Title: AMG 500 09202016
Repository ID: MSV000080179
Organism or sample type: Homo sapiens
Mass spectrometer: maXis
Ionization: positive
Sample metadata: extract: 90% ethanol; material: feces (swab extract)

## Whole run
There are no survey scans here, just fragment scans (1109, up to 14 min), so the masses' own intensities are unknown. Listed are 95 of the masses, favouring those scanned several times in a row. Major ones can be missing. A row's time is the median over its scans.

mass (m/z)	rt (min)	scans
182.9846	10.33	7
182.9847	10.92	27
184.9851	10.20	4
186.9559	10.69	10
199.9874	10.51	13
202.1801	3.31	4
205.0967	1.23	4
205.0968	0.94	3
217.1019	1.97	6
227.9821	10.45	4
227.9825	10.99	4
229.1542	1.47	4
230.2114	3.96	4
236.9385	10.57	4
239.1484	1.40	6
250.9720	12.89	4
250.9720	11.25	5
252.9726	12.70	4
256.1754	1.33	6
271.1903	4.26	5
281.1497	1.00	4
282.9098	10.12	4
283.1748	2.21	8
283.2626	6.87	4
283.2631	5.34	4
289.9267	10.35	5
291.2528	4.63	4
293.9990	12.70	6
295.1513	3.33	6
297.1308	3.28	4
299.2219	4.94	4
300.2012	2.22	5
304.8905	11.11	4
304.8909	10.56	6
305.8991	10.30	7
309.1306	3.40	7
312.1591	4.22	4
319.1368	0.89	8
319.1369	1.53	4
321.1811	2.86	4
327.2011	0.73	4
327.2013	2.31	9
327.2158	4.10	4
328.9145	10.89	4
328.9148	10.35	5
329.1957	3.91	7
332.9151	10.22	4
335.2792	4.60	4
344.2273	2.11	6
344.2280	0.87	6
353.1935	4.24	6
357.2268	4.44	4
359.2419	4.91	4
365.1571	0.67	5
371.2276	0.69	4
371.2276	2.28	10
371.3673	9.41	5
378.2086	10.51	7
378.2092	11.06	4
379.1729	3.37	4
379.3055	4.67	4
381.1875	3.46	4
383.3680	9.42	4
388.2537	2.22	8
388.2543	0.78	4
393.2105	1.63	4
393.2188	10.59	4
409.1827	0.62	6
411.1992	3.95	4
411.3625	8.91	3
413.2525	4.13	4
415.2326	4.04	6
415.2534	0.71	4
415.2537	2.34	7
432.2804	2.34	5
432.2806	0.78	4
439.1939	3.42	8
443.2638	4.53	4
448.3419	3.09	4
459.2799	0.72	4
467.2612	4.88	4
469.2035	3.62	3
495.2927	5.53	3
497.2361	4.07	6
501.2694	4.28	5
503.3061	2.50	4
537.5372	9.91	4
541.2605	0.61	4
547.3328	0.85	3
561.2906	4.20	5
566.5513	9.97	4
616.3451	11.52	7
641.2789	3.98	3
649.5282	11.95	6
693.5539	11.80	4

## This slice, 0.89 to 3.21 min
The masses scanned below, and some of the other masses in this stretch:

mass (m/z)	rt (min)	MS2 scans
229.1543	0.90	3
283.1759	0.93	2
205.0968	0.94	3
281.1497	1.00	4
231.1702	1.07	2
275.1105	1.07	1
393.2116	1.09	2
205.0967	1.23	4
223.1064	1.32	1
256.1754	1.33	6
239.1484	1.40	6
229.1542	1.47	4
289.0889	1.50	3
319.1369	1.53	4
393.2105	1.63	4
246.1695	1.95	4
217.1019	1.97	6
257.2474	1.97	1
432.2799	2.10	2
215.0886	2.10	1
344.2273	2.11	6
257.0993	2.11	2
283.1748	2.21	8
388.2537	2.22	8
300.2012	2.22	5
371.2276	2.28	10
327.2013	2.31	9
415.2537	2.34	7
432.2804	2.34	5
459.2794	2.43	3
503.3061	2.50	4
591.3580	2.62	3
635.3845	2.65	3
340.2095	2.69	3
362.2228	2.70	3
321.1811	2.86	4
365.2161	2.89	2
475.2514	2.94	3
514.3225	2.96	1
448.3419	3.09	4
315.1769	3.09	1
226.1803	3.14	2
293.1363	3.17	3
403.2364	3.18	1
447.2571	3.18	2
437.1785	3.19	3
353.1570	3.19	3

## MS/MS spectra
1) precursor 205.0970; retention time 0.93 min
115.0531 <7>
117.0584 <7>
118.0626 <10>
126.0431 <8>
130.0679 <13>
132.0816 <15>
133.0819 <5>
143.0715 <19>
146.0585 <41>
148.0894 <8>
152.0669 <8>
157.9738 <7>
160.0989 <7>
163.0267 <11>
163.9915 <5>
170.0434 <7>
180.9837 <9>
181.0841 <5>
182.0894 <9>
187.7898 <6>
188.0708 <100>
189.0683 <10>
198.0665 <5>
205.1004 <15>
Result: The ion is C11H13N2O2+. A better scan would help confirm this.

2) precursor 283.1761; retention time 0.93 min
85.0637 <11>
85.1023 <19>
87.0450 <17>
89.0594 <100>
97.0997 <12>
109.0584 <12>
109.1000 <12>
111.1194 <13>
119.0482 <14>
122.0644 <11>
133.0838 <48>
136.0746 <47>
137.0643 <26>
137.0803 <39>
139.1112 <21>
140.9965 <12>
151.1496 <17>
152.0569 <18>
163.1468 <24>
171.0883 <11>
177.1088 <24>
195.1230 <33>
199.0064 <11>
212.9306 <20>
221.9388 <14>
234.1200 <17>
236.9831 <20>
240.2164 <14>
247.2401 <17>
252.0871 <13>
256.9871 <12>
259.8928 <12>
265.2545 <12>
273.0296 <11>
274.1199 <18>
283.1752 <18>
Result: Low-mass fragments fit 163.1468 C12H19+, 139.1112 C9H15O+, 137.0803 C5H13O4+, 136.0746 C8H10NO+, 119.0482 C8H7O+, 89.0594 C4H9O2+. Often a marker: 136.0746 (tyrosine immonium), 89.0594 (polyethylene glycol unit); isomers are possible. Tentative formulas, best first: C13H23N4O3+, score 0.21. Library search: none.

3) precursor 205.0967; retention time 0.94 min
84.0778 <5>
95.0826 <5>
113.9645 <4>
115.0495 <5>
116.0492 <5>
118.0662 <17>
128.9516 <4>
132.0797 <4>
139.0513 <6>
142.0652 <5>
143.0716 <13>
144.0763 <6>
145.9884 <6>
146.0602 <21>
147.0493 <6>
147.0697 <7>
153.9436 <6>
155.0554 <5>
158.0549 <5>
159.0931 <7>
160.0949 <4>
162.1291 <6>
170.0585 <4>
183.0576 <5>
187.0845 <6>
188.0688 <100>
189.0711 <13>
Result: Ion C11H13N2O2+, likely [M+H]+ of C11H12N2O2; structure open. Estimated probability 0.90. Likely class: Indoles and derivatives.
Structure candidates for C11H12N2O2 [M+H]+, most likely first: Tryptophan, NC(Cc1c[nH]c2ccccc12)C(=O)O 0.36; other 0.64
Fragment ions: 115.0495 C4H7N2O2+ (loss of C7H6); 116.0492 C8H6N+ (loss of C3H7NO2); 132.0797 C9H10N+ (loss of C2H3NO2); 142.0652 C10H8N+ (loss of CH5NO2); 143.0716 C10H9N+•; 146.0602 C9H8NO+ (loss of C2H5NO); 170.0585 C11H8NO+ (loss of H2O + NH3); 188.0688 C11H10NO2+ (loss of NH3)

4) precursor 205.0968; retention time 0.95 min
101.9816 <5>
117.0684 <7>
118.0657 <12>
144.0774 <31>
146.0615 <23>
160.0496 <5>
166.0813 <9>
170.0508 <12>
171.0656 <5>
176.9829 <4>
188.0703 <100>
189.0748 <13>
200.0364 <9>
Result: [M+H]+ of C11H12N2O2, probably Tryptophan, NC(Cc1c[nH]c2ccccc12)C(=O)O. Estimated probability 0.87. Likely class: Indoles and derivatives. A better scan would help confirm this.
Structure candidates for C11H12N2O2 [M+H]+, most likely first: Tryptophan, NC(Cc1c[nH]c2ccccc12)C(=O)O 0.87; other 0.13
Fragment ions: 117.0684 C9H9+ (loss of C2H4N2O2); 188.0703 C11H10NO2+ (loss of NH3)

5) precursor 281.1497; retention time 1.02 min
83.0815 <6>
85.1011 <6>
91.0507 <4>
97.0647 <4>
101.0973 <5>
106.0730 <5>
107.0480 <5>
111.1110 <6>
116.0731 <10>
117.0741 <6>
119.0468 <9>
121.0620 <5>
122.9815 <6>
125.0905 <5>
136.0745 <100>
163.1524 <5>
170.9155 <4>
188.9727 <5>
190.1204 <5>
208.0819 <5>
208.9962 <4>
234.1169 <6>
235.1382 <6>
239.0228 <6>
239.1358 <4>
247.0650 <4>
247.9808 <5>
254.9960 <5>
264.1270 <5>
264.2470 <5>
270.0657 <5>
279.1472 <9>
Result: Ion C14H21N2O4+, likely [M+H]+ of C14H20N2O4; structure open. Estimated probability 0.81.
Fragment ions: 85.1011 C6H13+; 91.0507 C2H7N2O2+; 97.0647 C6H9O+; 107.0480 C7H7O+; 136.0745 C8H10NO+

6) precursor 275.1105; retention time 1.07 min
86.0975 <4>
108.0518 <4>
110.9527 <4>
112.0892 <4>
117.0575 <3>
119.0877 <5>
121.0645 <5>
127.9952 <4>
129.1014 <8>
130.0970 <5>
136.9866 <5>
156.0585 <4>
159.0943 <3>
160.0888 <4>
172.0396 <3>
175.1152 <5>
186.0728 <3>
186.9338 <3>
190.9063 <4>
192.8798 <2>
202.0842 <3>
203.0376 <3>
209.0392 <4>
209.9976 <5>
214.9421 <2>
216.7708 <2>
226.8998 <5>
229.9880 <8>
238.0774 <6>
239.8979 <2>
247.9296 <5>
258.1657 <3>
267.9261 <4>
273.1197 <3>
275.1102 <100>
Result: Low-mass fragments fit 130.0970 C5H12N3O+, 129.1014 C6H13N2O+, 121.0645 C8H9O+. No formula scored well. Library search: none.

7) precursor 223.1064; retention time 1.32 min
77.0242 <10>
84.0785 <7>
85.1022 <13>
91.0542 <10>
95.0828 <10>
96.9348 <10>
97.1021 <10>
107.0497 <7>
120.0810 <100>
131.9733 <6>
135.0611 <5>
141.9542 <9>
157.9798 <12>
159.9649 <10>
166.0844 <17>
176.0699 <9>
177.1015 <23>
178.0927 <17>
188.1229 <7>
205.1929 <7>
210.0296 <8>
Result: Losses from the precursor: CH2O2 to 177.1015. Low-mass fragments fit 91.0542 C7H7+. No formula scored well. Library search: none.

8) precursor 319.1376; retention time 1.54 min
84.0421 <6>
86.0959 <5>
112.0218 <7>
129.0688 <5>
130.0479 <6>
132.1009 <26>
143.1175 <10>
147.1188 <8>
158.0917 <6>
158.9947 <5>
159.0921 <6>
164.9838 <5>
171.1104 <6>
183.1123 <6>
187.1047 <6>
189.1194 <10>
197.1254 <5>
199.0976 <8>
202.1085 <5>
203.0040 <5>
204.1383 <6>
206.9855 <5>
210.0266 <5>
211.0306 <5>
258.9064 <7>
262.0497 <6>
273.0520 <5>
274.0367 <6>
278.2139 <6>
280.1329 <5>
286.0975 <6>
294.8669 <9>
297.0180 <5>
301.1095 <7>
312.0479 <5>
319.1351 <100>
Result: Low-mass fragments fit 158.0917 C6H12N3O2+, 143.1175 C7H15N2O+, 132.1009 C6H14NO2+, 86.0959 C5H12N+. Often a marker: 86.0959 (leucine or isoleucine immonium); isomers are possible. No formula scored well. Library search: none.

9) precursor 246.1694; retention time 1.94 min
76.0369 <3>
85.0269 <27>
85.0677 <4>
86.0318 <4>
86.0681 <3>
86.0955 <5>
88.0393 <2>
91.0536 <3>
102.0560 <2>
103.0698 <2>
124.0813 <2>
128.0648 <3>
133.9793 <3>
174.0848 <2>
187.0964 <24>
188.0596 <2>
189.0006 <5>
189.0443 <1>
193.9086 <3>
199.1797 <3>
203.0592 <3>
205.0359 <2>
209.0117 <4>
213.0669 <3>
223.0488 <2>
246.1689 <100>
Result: Ion formula probably C12H24NO4+.

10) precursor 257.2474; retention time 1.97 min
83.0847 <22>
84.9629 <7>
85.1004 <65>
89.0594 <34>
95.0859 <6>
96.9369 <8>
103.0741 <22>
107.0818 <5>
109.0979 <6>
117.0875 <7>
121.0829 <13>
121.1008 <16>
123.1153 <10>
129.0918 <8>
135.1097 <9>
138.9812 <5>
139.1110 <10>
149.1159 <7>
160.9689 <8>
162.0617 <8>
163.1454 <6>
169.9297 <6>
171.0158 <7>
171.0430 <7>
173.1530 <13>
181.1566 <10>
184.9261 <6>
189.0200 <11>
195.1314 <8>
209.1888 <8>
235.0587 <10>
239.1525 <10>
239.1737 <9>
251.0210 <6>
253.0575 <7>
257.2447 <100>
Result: The ion is C16H33O2+. Estimated probability 0.96.
Structure candidates for C16H32O2 [M+H]+, most likely first: Methyl pentadecanoate, CCCCCCCCCCCCCCC(=O)OC 0.07; Tetradecyl acetate, CCCCCCCCCCCCCCOC(C)=O 0.07; Ethyl myristate, CCCCCCCCCCCCCC(=O)OCC 0.04; Palmitic acid, CCCCCCCCCCCCCCCC(=O)O 0.03; other 0.79
Fragment ions: 83.0847 C6H11+; 85.1004 C6H13+; 95.0859 C7H11+; 103.0741 C5H11O2+; 121.1008 C9H13+; 123.1153 C9H15+; 139.1110 C9H15O+; 173.1530 C10H21O2+ (loss of C6H12); 209.1888 C14H25O+; 257.2447 C16H33O2+ precursor

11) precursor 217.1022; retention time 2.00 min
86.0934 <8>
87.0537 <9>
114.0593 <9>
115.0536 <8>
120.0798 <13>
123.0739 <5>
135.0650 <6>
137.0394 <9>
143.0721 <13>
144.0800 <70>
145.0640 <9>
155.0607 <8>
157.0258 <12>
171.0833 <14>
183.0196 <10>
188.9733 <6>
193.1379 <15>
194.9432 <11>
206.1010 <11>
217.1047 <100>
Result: Low-mass fragments fit 115.0536 C9H7+. No formula scored well. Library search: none.

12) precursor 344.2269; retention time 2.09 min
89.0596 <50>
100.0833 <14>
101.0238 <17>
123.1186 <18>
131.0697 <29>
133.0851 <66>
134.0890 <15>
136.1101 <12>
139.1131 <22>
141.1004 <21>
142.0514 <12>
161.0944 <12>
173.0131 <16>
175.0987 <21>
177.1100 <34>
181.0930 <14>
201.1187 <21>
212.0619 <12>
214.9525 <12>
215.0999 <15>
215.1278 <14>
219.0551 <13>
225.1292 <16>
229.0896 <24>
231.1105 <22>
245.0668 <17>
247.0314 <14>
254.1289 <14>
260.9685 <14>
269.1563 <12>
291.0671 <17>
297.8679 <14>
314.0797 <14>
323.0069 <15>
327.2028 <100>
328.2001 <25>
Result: Ion formula probably C14H34NO8+. A better scan would help confirm this.

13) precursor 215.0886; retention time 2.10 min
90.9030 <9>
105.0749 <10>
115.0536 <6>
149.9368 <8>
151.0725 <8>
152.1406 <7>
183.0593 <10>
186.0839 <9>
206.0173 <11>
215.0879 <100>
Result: Ion formula probably C8H16NaO5+. Another ion of the same compound would help confirm this.

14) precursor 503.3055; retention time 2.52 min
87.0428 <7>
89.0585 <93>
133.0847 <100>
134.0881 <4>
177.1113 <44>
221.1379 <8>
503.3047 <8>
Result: The ion is C22H47O12+. Estimated probability 0.99. Likely class: Organooxygen compounds.
Fragment ions: 87.0428 C4H7O2+; 89.0585 C4H9O2+; 133.0847 C6H13O3+; 177.1113 C8H17O4+; 221.1379 C10H21O5+; 503.3047 C22H47O12+ precursor

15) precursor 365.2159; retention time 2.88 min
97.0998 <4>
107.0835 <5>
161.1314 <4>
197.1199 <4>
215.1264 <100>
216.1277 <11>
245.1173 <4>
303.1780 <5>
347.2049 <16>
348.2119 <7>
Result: Ion C17H33O8+, likely [M+H]+ of C17H32O8; structure open. Estimated probability 0.94.
Structure candidates for C17H32O8 [M+H]+, most likely first: O=C(O)CCCCCCCC(=O)OCCOCCOCCOCCO (in silico) 0.20; bis[2-(2-hydroxyethoxy)ethyl] nonanedioate, O=C(CCCCCCCC(=O)OCCOCCO)OCCOCCO 0.03; other 0.77
Fragment ions: 97.0998 C7H13+; 161.1314 C12H17+; 215.1264 C11H19O4+; 303.1780 C15H27O6+ (loss of C2H6O2); 347.2049 C17H31O7+ (loss of H2O)

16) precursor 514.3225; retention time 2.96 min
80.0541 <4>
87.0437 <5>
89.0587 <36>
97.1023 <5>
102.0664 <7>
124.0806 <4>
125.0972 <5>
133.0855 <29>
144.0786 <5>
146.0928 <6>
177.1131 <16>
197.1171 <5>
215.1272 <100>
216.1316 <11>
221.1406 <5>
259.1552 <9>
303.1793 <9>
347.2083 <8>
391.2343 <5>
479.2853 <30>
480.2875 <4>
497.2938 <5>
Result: Ion C23H48NO11+, likely [M+NH4]+ of C23H44O11; structure open. Estimated probability 0.92.
Structure candidates for C23H44O11 [M+NH4]+, most likely first: O=C(O)CCCCCCCC(=O)OCCOCCOCCOCCOCCOCCOCCO (in silico) 0.20; other 0.80
Fragment ions: 87.0437 C4H7O2+; 89.0587 C4H9O2+; 133.0855 C6H13O3+; 177.1131 C11H15NO+•; 197.1171 C11H17O3+; 215.1272 C11H19O4+; 497.2938 C23H45O11+ (loss of NH3)

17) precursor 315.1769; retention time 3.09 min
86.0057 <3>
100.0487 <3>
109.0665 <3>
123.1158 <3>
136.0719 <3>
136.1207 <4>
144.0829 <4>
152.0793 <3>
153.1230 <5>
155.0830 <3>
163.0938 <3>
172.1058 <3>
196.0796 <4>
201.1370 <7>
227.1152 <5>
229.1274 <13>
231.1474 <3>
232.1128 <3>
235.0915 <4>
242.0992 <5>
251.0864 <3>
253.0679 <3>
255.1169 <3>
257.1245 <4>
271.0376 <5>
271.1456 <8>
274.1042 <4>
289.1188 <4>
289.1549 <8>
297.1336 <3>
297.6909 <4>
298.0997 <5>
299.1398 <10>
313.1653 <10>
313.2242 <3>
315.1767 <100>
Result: Losses from the precursor: C6H10O5 to 153.1230. Low-mass fragments fit 123.1158 C9H15+. No formula scored well. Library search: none.

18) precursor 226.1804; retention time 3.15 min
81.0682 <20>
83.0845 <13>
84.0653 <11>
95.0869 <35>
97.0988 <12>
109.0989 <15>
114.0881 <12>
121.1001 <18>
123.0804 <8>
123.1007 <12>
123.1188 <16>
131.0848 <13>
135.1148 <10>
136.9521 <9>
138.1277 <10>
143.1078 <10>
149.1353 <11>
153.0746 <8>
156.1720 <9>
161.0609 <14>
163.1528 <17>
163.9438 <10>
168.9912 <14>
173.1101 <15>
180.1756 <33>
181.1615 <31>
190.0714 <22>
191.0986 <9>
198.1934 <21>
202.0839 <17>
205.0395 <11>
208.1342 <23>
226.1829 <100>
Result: Low-mass fragments fit 121.1001 C9H13+. No formula scored well. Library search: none.

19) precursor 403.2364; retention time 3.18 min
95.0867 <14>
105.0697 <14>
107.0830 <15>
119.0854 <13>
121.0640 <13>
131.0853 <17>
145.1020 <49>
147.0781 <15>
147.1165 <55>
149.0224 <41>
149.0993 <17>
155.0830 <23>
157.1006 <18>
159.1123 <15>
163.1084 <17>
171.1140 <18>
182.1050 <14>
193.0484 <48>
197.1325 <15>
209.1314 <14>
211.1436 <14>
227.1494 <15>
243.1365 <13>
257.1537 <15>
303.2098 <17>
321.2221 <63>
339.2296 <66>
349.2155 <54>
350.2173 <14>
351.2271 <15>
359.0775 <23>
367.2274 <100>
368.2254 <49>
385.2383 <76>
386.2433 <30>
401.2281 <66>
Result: Low-mass fragments fit 159.1123 C7H15N2O2+, 157.1006 C12H13+, 147.1165 C11H15+, 131.0853 C10H11+, 121.0640 C8H9O+, 119.0854 C9H11+, 105.0697 C8H9+. No formula scored well. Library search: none.

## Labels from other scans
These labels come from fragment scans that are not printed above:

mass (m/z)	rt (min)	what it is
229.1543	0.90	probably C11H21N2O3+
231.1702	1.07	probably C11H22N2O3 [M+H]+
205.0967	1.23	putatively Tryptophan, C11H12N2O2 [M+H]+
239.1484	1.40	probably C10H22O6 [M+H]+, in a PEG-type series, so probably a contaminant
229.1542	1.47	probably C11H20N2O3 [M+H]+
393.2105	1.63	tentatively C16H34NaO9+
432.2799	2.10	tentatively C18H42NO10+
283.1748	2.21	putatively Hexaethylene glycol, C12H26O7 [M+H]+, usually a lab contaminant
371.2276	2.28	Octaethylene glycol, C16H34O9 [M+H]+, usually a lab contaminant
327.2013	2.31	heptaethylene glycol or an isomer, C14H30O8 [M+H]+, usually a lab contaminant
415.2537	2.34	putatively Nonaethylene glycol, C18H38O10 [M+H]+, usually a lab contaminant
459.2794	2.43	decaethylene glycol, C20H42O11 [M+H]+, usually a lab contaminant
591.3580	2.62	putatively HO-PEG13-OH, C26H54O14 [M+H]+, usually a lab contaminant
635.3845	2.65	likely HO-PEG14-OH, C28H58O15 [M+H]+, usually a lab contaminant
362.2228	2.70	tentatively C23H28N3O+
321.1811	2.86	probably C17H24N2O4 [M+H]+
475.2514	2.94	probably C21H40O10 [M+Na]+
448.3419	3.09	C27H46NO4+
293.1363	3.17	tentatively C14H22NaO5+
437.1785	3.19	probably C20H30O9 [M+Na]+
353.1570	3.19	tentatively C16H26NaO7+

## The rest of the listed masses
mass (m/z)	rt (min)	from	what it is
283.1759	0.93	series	probably an ethoxylated polymer, one of a series with steps of C2H4O
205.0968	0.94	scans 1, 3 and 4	likely Tryptophan, C11H12N2O2 [M+H]+
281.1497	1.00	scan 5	probably C14H20N2O4 [M+H]+
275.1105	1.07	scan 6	unknown
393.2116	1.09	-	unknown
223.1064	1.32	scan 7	unknown
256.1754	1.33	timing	probably [M+NH4]+ of the molecule that gives 239.1484 (C10H22O6), in a PEG-type series, so probably a contaminant
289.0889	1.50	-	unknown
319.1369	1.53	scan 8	unknown
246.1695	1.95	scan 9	tentatively C12H24NO4+
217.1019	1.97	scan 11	unknown
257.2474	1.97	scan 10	C16H33O2+
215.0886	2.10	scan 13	tentatively C8H16NaO5+
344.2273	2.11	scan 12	tentatively C14H34NO8+
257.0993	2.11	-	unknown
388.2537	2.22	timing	probably [M+NH4]+ of the molecule that gives 371.2276 (Octaethylene glycol), usually a lab contaminant
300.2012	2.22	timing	probably [M+NH4]+ of the molecule that gives 283.1748 (putatively Hexaethylene glycol), usually a lab contaminant
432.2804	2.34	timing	probably [M+NH4]+ of the molecule that gives 415.2537 (putatively Nonaethylene glycol), usually a lab contaminant
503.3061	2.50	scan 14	C22H47O12+, in a PEG-type series, so probably a contaminant
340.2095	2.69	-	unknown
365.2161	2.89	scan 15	probably C17H32O8 [M+H]+
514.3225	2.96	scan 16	probably C23H44O11 [M+NH4]+
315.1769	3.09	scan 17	unknown
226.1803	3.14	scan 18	unknown
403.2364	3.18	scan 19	unknown
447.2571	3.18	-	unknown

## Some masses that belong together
- At 1.40 min, 2 masses probably come from one molecule, C10H22O6, in a PEG-type series, so probably a contaminant: 239.1484 [M+H]+ and 256.1754 [M+NH4]+.
- At 2.21 min, 2 masses probably come from one molecule, putatively Hexaethylene glycol (C12H26O7), usually a lab contaminant: 283.1748 [M+H]+ and 300.2012 [M+NH4]+.
- At 2.28 min, 2 masses probably come from one molecule, Octaethylene glycol (C16H34O9), usually a lab contaminant: 371.2276 [M+H]+ and 388.2537 [M+NH4]+.
- At 2.34 min, 2 masses probably come from one molecule, putatively Nonaethylene glycol (C18H38O10), usually a lab contaminant: 415.2537 [M+H]+ and 432.2804 [M+NH4]+.